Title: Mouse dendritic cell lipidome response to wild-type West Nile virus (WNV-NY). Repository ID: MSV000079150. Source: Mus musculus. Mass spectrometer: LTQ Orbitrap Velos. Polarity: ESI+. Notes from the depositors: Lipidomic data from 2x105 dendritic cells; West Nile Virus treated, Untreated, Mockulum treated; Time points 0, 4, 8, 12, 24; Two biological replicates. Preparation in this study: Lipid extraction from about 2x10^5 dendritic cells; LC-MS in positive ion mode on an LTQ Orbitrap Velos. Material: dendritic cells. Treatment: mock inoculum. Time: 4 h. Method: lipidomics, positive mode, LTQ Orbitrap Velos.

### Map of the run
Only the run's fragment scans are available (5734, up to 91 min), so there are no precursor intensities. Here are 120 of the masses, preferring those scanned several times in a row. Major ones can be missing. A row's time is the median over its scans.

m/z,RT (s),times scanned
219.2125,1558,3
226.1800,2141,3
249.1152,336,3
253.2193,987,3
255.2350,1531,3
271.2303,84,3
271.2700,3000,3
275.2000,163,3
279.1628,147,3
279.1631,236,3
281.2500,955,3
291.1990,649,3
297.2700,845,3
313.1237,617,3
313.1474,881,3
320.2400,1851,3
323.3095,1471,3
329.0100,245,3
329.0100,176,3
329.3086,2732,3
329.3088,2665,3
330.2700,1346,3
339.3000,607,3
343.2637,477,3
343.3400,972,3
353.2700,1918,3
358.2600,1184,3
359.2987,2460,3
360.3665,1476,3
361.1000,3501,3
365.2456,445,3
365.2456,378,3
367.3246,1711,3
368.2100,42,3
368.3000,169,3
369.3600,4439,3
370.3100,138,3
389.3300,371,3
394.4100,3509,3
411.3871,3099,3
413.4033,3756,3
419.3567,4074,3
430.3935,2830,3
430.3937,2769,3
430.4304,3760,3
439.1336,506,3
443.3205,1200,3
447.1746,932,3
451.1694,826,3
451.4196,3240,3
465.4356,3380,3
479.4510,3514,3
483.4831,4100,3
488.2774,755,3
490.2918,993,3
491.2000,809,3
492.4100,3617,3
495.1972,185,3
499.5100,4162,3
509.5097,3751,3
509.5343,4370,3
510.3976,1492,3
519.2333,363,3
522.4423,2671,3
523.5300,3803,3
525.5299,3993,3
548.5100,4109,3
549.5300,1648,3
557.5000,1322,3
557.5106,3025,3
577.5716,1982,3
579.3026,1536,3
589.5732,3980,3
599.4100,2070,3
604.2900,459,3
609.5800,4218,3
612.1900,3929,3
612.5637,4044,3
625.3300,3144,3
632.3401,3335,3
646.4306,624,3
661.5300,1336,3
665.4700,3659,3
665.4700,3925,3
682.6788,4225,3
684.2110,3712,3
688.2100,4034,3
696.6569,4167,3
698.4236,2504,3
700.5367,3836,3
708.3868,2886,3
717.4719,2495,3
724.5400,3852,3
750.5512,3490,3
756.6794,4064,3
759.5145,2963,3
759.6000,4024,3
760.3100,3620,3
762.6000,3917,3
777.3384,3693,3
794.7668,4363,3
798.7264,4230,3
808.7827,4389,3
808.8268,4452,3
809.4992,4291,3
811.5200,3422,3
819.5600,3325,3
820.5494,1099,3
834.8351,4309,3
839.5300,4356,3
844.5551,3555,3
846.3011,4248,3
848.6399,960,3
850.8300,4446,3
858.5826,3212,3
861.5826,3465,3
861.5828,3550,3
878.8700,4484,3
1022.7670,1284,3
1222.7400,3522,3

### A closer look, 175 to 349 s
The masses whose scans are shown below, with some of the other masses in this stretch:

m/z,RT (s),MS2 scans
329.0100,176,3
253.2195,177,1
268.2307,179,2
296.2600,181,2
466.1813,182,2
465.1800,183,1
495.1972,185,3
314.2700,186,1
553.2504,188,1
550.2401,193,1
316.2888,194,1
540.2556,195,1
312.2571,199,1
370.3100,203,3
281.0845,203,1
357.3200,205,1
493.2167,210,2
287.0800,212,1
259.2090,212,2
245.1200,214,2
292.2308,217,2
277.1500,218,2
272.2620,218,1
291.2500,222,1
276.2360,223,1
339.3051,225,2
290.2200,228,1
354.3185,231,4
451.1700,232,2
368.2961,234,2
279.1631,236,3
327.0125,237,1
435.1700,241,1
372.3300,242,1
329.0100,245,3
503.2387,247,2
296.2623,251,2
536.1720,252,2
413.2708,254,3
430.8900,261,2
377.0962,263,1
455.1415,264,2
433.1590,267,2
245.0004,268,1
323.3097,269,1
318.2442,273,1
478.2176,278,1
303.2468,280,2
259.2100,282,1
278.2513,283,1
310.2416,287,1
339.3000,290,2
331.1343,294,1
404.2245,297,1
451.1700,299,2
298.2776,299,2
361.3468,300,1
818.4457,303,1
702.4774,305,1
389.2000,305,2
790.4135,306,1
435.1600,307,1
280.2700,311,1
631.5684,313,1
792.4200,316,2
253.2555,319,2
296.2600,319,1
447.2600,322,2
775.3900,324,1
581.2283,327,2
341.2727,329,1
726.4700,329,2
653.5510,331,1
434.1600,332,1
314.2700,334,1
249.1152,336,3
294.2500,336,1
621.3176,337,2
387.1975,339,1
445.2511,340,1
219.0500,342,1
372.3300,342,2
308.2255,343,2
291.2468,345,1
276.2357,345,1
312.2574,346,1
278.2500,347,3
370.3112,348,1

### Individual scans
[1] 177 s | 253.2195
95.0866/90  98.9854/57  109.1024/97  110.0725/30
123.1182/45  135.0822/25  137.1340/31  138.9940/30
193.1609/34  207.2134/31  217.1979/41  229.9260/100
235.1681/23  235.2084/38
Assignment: Ion formula probably C16H29O2+.
Assigned peaks: 95.0866 = C7H11+ | 109.1024 = C8H13+ | 123.1182 = C9H15+ | 135.0822 = C9H11O+ | 137.1340 = C10H17+ | 193.1609 = C13H21O+ loss of C3H8O | 207.2134 = C15H27+ loss of CH2O2 | 217.1979 = C16H25+ loss of 2 H2O | 235.2084 = C16H27O+ loss of H2O

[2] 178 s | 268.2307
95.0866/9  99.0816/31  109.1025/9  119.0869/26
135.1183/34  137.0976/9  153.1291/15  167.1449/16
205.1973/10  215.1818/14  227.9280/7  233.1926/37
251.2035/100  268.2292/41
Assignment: Ion formula C16H30NO2+; adduct and structure open.
Assigned peaks: 95.0866 = C7H11+ | 99.0816 = C6H11O+ | 109.1025 = C8H13+ | 119.0869 = C9H11+ | 135.1183 = C10H15+ | 137.0976 = C9H13O+ | 153.1291 = C10H17O+ | 167.1449 = C11H19O+ | 205.1973 = C15H25+ loss of CH5NO2 | 215.1818 = C16H23+ loss of 2 H2O + NH3 | 233.1926 = C16H25O+ loss of H2O + NH3 | 251.2035 = C16H27O2+ loss of NH3 | 268.2292 = C16H30NO2+ (precursor)

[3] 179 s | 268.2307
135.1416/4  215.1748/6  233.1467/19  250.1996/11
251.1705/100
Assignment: Ion formula C16H30NO2+; adduct and structure open. A better scan would help confirm this. Some main peaks are unassigned, so the spectrum may be mixed.

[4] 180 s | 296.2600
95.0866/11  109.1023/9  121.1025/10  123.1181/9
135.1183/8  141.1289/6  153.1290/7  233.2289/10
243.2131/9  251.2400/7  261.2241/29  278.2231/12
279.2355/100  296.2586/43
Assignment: Ion formula probably C18H34NO2+.
Assigned peaks: 95.0866 = C7H11+ | 109.1023 = C8H13+ | 121.1025 = C9H13+ | 123.1181 = C9H15+ | 135.1183 = C10H15+ | 141.1289 = C9H17O+ | 153.1290 = C10H17O+ | 233.2289 = C17H29+ loss of CH5NO2 | 243.2131 = C18H27+ loss of 2 H2O + NH3 | 251.2400 = C17H31O+ loss of CH3NO | 261.2241 = C18H29O+ loss of H2O + NH3 | 279.2355 = C18H31O2+ loss of NH3 | 296.2586 = C18H34NO2+ (precursor)

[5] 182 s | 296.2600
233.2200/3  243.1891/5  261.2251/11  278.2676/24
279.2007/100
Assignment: Ion formula probably C18H34NO2+. A better scan would help confirm this. Some main peaks are unassigned, so the spectrum may be mixed.

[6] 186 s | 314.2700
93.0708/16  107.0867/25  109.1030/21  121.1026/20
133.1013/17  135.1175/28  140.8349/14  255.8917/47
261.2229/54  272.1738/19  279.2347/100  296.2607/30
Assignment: Ion formula C18H36NO3+; adduct and structure open.
Assigned peaks: 93.0708 = C7H9+ | 107.0867 = C8H11+ | 109.1030 = C8H13+ | 121.1026 = C9H13+ | 135.1175 = C10H15+ | 261.2229 = C18H29O+ loss of 2 H2O + NH3 | 279.2347 = C18H31O2+ loss of H2O + NH3 | 296.2607 = C18H34NO2+ loss of H2O

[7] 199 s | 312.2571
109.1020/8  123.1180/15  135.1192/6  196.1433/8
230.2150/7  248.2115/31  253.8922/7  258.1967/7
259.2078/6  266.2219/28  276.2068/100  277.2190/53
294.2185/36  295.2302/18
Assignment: Precursor loses NH3 to 295.2302, H2O + NH3 to 277.2190. Small ions: 135.1192 C10H15+, 109.1020 C8H13+.

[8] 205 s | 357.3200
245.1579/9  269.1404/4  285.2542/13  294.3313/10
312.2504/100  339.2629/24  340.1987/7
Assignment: Ranked ion formulas (unconfirmed): C25H41O+ 0.11.

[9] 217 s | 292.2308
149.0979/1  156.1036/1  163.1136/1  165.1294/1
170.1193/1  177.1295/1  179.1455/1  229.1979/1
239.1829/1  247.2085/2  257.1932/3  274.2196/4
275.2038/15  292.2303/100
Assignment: Ion formula C18H30NO2+; adduct and structure open.
Assigned peaks: 149.0979 = C10H13O+ | 156.1036 = C8H14NO2+ | 163.1136 = C11H15O+ | 165.1294 = C11H17O+ | 170.1193 = C9H16NO2+ | 177.1295 = C12H17O+ | 179.1455 = C12H19O+ | 229.1979 = C17H25+ loss of CH5NO2 | 239.1829 = C18H23+ loss of 2 H2O + NH3 | 247.2085 = C17H27O+ loss of CH3NO | 257.1932 = C18H25O+ loss of H2O + NH3 | 274.2196 = C18H28NO+ loss of H2O | 275.2038 = C18H27O2+ loss of NH3 | 292.2303 = C18H30NO2+ (precursor)

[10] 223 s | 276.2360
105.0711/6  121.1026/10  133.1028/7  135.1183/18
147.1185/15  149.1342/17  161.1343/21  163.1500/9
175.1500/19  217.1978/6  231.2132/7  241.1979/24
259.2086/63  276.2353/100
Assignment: Ion formula C18H30NO+; adduct and structure open.
Assigned peaks: 105.0711 = C8H9+ | 121.1026 = C9H13+ | 133.1028 = C10H13+ | 135.1183 = C10H15+ | 147.1185 = C11H15+ | 149.1342 = C11H17+ | 161.1343 = C12H17+ | 163.1500 = C12H19+ | 175.1500 = C13H19+ | 217.1978 = C16H25+ loss of C2H5NO | 231.2132 = C17H27+ loss of CH3NO | 241.1979 = C18H25+ loss of H2O + NH3 | 259.2086 = C18H27O+ loss of NH3 | 276.2353 = C18H30NO+ (precursor)

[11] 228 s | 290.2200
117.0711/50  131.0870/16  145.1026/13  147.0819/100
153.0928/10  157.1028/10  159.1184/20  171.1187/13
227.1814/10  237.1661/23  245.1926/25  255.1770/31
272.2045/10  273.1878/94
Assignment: Not annotated.

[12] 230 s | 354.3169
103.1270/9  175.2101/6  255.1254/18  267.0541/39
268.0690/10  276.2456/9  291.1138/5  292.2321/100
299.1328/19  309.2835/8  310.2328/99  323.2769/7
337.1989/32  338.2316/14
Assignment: Likely siloxane background ion. A better scan would help confirm this.

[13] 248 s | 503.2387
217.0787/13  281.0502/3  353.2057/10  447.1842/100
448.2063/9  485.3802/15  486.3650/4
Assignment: [M+H]+ of C25H34N4O5S; probably Safotibant, COc1cc(C)c(S(=O)(=O)N(C)CCOCC(=O)N(C)Cc2ccc(C3=NCCN3)cc2)c(C)c1 or a near isomer.
Assigned peaks: 353.2057 = C17H29N4O2S+ | 447.1842 = C22H29N3O5S+•
Ranked candidates for C25H34N4O5S [M+H]+: Safotibant, COc1cc(C)c(S(=O)(=O)N(C)CCOCC(=O)N(C)Cc2ccc(C3=NCCN3)cc2)c(C)c1, p=29% | not listed, p=71%

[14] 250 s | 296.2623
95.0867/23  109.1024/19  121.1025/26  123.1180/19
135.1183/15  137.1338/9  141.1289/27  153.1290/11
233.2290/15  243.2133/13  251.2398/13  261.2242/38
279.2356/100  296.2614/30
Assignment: Ion formula C18H34NO2+; adduct and structure open.
Assigned peaks: 95.0867 = C7H11+ | 109.1024 = C8H13+ | 121.1025 = C9H13+ | 123.1180 = C9H15+ | 135.1183 = C10H15+ | 137.1338 = C10H17+ | 141.1289 = C9H17O+ | 153.1290 = C10H17O+ | 233.2290 = C17H29+ loss of CH5NO2 | 243.2133 = C18H27+ loss of 2 H2O + NH3 | 251.2398 = C17H31O+ loss of CH3NO | 261.2242 = C18H29O+ loss of H2O + NH3 | 279.2356 = C18H31O2+ loss of NH3 | 296.2614 = C18H34NO2+ (precursor)

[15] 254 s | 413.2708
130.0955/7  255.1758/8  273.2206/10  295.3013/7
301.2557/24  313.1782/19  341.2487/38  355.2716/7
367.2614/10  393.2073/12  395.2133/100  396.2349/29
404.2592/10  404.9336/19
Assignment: Ion formula C24H38NaO4+; adduct and structure open. A better scan would help confirm this. Some main peaks are unassigned, so the spectrum may be mixed.

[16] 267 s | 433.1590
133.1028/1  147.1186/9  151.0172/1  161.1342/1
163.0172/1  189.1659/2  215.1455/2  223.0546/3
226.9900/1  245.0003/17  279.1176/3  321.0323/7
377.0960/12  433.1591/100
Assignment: Precursor loses C4H8 to 377.0960. Small ions: 161.1342 C12H17+, 147.1186 C11H15+, 133.1028 C10H13+.

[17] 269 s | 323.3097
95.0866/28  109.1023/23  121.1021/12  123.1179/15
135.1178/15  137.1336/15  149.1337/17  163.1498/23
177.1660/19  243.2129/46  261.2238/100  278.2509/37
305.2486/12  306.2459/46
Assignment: Precursor loses C2H7N to 278.2509. Small ions: 163.1498 C12H19+, 123.1179 C9H15+, 121.1021 C9H13+, 109.1023 C8H13+, 95.0866 C7H11+.

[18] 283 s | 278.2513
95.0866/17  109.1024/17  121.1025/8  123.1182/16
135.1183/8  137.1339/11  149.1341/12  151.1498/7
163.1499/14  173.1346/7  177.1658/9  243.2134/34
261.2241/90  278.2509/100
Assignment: Ion formula C18H32NO+; adduct and structure open.
Assigned peaks: 95.0866 = C7H11+ | 109.1024 = C8H13+ | 121.1025 = C9H13+ | 123.1182 = C9H15+ | 135.1183 = C10H15+ | 137.1339 = C10H17+ | 149.1341 = C11H17+ | 151.1498 = C11H19+ | 163.1499 = C12H19+ | 177.1658 = C13H21+ | 243.2134 = C18H27+ loss of H2O + NH3 | 261.2241 = C18H29O+ loss of NH3 | 278.2509 = C18H32NO+ (precursor)

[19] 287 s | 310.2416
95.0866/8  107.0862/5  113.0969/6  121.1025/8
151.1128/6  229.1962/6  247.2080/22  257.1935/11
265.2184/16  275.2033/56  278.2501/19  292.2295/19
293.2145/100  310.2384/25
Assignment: Ion formula C18H32NO3+; adduct and structure open.
Assigned peaks: 95.0866 = C7H11+ | 107.0862 = C8H11+ | 113.0969 = C7H13O+ | 121.1025 = C9H13+ | 151.1128 = C10H15O+ | 229.1962 = C17H25+ | 247.2080 = C17H27O+ loss of CH5NO2 | 257.1935 = C18H25O+ loss of 2 H2O + NH3 | 265.2184 = C17H29O2+ loss of CH3NO | 275.2033 = C18H27O2+ loss of H2O + NH3 | 292.2295 = C18H30NO2+ loss of H2O | 293.2145 = C18H29O3+ loss of NH3 | 310.2384 = C18H32NO3+ (precursor)

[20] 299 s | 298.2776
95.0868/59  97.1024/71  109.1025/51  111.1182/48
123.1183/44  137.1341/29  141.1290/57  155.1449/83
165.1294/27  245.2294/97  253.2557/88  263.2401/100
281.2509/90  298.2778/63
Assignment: Ion formula C18H36NO2+; adduct and structure open.
Assigned peaks: 95.0868 = C7H11+ | 97.1024 = C7H13+ | 109.1025 = C8H13+ | 111.1182 = C8H15+ | 123.1183 = C9H15+ | 137.1341 = C10H17+ | 141.1290 = C9H17O+ | 155.1449 = C10H19O+ | 245.2294 = C18H29+ loss of 2 H2O + NH3 | 253.2557 = C17H33O+ loss of CH3NO | 263.2401 = C18H31O+ loss of H2O + NH3 | 281.2509 = C18H33O2+ loss of NH3 | 298.2778 = C18H36NO2+ (precursor)

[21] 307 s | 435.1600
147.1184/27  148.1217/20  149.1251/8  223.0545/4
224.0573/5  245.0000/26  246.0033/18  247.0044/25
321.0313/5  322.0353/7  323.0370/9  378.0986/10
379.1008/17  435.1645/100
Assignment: Small ions: 147.1184 C11H15+.

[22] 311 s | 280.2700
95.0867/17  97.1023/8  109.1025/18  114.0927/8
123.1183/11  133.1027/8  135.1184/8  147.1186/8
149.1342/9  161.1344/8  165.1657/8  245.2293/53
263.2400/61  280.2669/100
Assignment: No annotation.

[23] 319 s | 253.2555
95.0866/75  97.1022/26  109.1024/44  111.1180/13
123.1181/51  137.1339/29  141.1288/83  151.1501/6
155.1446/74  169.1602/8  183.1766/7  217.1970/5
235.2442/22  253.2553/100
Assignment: Ion formula C17H33O+; adduct and structure open.
Assigned peaks: 95.0866 = C7H11+ | 97.1022 = C7H13+ | 109.1024 = C8H13+ | 111.1180 = C8H15+ | 123.1181 = C9H15+ | 137.1339 = C10H17+ | 141.1288 = C9H17O+ | 151.1501 = C11H19+ | 155.1446 = C10H19O+ loss of C7H14 | 169.1602 = C11H21O+ loss of C6H12 | 183.1766 = C12H23O+ loss of C5H10 | 235.2442 = C17H31+ loss of H2O | 253.2553 = C17H33O+ (precursor)

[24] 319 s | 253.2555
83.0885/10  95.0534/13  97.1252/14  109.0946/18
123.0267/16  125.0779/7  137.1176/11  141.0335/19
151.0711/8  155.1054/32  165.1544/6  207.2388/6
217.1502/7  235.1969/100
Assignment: Ion formula C17H33O+; adduct and structure open. A better scan would help confirm this. Some main peaks are unassigned, so the spectrum may be mixed.

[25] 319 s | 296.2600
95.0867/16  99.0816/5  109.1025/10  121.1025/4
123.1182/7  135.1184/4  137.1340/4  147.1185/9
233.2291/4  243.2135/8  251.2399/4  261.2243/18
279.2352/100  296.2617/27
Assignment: Ion formula C18H34NO2+; adduct and structure open.
Assigned peaks: 95.0867 = C7H11+ | 99.0816 = C6H11O+ | 109.1025 = C8H13+ | 121.1025 = C9H13+ | 123.1182 = C9H15+ | 135.1184 = C10H15+ | 147.1185 = C11H15+ | 243.2135 = C18H27+ loss of 2 H2O + NH3 | 251.2399 = C17H31O+ loss of CH3NO | 261.2243 = C18H29O+ loss of H2O + NH3 | 279.2352 = C18H31O2+ loss of NH3 | 296.2617 = C18H34NO2+ (precursor)

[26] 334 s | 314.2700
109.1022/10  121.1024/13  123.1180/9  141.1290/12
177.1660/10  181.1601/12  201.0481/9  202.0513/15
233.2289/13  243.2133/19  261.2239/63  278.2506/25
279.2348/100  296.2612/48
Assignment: Ion formula C18H36NO3+; adduct and structure open.
Assigned peaks: 109.1022 = C8H13+ | 121.1024 = C9H13+ | 123.1180 = C9H15+ | 141.1290 = C9H17O+ | 181.1601 = C12H21O+ | 233.2289 = C17H29+ | 243.2133 = C18H27+ | 261.2239 = C18H29O+ loss of 2 H2O + NH3 | 278.2506 = C18H32NO+ loss of 2 H2O | 279.2348 = C18H31O2+ loss of H2O + NH3 | 296.2612 = C18H34NO2+ loss of H2O

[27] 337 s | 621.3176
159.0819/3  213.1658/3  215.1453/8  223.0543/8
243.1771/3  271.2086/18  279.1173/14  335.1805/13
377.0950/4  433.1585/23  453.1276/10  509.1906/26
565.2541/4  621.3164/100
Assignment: Ion C33H51O7P2+, likely [M+H]+ of C33H50O7P2; structure open.
Assigned peaks: 159.0819 = C11H11O+ | 213.1658 = C16H21+ | 215.1453 = C15H19O+ | 223.0543 = C11H12O3P+ | 243.1771 = C17H23O+ | 271.2086 = C19H27O+ | 279.1173 = C15H20O3P+ | 377.0950 = C15H23O7P2+ | 433.1585 = C19H31O7P2+ | 453.1276 = C21H27O7P2+ | 509.1906 = C25H35O7P2+ | 565.2541 = C29H43O7P2+ loss of C4H8 | 621.3164 = C33H51O7P2+ (precursor)

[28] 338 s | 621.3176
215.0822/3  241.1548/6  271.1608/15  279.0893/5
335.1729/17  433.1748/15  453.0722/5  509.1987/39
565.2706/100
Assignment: Ion formula C33H51O7P2+; adduct and structure open. A better scan would help confirm this. Some main peaks are unassigned, so the spectrum may be mixed.

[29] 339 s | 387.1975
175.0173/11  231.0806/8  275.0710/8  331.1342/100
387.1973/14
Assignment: Ranked ion formulas (unconfirmed): C19H32O6P+ 0.14. Precursor loses C4H8 to 331.1342.

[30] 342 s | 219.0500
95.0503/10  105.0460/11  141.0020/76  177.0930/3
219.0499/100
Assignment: Ion C12H11O2S+, likely [M+H]+ of C12H10O2S; structure open.
Assigned peaks: 95.0503 = C6H7O+ | 141.0020 = C6H5O2S+ loss of C6H6 | 219.0499 = C12H11O2S+ (precursor)
Ranked candidates for C12H10O2S [M+H]+: Diphenylsulfone, O=S(=O)(c1ccccc1)c1ccccc1, p=44% | not listed, p=56%

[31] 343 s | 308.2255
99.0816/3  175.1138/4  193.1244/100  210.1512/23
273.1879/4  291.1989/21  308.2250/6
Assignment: Ion formula C18H30NO3+; adduct and structure open.
Assigned peaks: 193.1244 = C12H17O2+ | 210.1512 = C12H20NO2+ loss of C6H10O | 291.1989 = C18H27O3+ loss of NH3 | 308.2250 = C18H30NO3+ (precursor)

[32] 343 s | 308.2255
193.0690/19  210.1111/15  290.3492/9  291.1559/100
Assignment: Ion formula C18H30NO3+; adduct and structure open. A better scan would help confirm this. Some main peaks are unassigned, so the spectrum may be mixed.

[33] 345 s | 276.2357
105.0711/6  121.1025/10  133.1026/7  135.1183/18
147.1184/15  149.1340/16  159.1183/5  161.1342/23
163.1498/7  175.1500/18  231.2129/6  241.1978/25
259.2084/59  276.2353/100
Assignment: Ion formula C18H30NO+; adduct and structure open.
Assigned peaks: 105.0711 = C8H9+ | 121.1025 = C9H13+ | 133.1026 = C10H13+ | 135.1183 = C10H15+ | 147.1184 = C11H15+ | 149.1340 = C11H17+ | 159.1183 = C12H15+ | 161.1342 = C12H17+ | 163.1498 = C12H19+ | 175.1500 = C13H19+ | 231.2129 = C17H27+ loss of CH3NO | 241.1978 = C18H25+ loss of H2O + NH3 | 259.2084 = C18H27O+ loss of NH3 | 276.2353 = C18H30NO+ (precursor)

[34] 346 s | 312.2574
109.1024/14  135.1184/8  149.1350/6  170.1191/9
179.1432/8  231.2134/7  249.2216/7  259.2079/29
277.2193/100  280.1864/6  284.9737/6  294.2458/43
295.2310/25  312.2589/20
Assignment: Ion formula C18H34NO3+; adduct and structure open.
Assigned peaks: 109.1024 = C8H13+ | 135.1184 = C10H15+ | 149.1350 = C11H17+ | 170.1191 = C9H16NO2+ | 231.2134 = C17H27+ | 259.2079 = C18H27O+ loss of 2 H2O + NH3 | 277.2193 = C18H29O2+ loss of H2O + NH3 | 294.2458 = C18H32NO2+ loss of H2O | 295.2310 = C18H31O3+ loss of NH3 | 312.2589 = C18H34NO3+ (precursor)

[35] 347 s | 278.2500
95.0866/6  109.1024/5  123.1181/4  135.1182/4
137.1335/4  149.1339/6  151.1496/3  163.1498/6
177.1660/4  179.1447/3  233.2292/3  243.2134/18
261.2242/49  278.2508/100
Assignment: Ion formula C18H32NO+; adduct and structure open.
Assigned peaks: 95.0866 = C7H11+ | 109.1024 = C8H13+ | 123.1181 = C9H15+ | 135.1182 = C10H15+ | 137.1335 = C10H17+ | 149.1339 = C11H17+ | 151.1496 = C11H19+ | 163.1498 = C12H19+ | 177.1660 = C13H21+ | 179.1447 = C12H19O+ loss of C6H13N | 233.2292 = C17H29+ loss of CH3NO | 243.2134 = C18H27+ loss of H2O + NH3 | 261.2242 = C18H29O+ loss of NH3 | 278.2508 = C18H32NO+ (precursor)

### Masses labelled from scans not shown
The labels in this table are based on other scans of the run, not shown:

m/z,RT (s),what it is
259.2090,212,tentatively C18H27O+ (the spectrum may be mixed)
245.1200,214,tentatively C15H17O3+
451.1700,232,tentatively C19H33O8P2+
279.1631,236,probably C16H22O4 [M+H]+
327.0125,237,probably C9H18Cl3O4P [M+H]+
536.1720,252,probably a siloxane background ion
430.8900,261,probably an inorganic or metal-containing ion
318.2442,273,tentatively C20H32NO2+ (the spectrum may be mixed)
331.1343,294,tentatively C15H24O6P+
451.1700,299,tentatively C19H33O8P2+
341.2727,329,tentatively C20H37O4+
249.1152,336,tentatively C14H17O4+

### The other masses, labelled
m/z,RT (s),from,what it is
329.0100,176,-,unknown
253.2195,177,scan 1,tentatively C16H29O2+
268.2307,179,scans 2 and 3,C16H30NO2+
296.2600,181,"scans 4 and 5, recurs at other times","tentatively C18H34NO2+ (perhaps background, or a peak's tail)"
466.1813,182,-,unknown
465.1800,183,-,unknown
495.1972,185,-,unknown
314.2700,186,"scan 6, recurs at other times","C18H36NO3+ (perhaps background, or a peak's tail)"
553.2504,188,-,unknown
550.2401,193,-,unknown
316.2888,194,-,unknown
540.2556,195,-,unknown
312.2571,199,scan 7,unknown
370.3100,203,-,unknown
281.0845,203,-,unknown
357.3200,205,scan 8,unknown
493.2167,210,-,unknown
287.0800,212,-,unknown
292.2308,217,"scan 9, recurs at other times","C18H30NO2+ (perhaps background, or a peak's tail)"
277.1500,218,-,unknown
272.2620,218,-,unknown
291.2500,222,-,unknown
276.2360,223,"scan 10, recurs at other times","C18H30NO+ (perhaps background, or a peak's tail)"
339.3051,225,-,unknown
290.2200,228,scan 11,unknown
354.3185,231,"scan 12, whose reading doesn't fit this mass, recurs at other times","unknown (perhaps background, or a peak's tail)"
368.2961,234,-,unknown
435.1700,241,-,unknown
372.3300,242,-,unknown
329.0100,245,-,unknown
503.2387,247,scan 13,"likely Safotibant or an isomer, C25H34N4O5S [M+H]+"
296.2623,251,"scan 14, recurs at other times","C18H34NO2+ (perhaps background, or a peak's tail)"
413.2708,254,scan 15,probably C24H38NaO4+ (the spectrum may be mixed)
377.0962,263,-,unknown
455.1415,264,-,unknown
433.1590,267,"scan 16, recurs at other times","unknown (perhaps background, or a peak's tail)"
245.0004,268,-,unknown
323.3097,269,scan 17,unknown
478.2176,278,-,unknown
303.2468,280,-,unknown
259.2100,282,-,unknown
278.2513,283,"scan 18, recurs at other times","C18H32NO+ (perhaps background, or a peak's tail)"
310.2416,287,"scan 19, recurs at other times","C18H32NO3+ (perhaps background, or a peak's tail)"
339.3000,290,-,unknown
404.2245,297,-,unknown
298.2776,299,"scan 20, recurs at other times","C18H36NO2+ (perhaps background, or a peak's tail)"
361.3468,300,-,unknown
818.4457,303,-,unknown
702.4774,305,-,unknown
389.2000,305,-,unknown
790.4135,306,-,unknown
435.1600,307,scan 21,unknown
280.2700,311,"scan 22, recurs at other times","unknown (perhaps background, or a peak's tail)"
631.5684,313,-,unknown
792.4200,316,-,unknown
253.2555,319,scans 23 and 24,C17H33O+
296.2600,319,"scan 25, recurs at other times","C18H34NO2+ (perhaps background, or a peak's tail)"
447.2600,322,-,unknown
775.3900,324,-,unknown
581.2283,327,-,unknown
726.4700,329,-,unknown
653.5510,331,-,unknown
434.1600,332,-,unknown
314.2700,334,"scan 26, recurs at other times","C18H36NO3+ (perhaps background, or a peak's tail)"
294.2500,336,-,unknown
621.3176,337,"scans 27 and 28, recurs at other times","probably C33H50O7P2 [M+H]+ (perhaps background, or a peak's tail)"
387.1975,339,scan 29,unknown
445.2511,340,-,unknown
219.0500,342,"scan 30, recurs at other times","probably C12H10O2S [M+H]+ (perhaps background, or a peak's tail)"
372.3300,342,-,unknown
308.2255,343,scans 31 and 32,C18H30NO3+
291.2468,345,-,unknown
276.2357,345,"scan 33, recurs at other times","C18H30NO+ (perhaps background, or a peak's tail)"
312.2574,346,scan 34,C18H34NO3+
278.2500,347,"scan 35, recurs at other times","C18H32NO+ (perhaps background, or a peak's tail)"
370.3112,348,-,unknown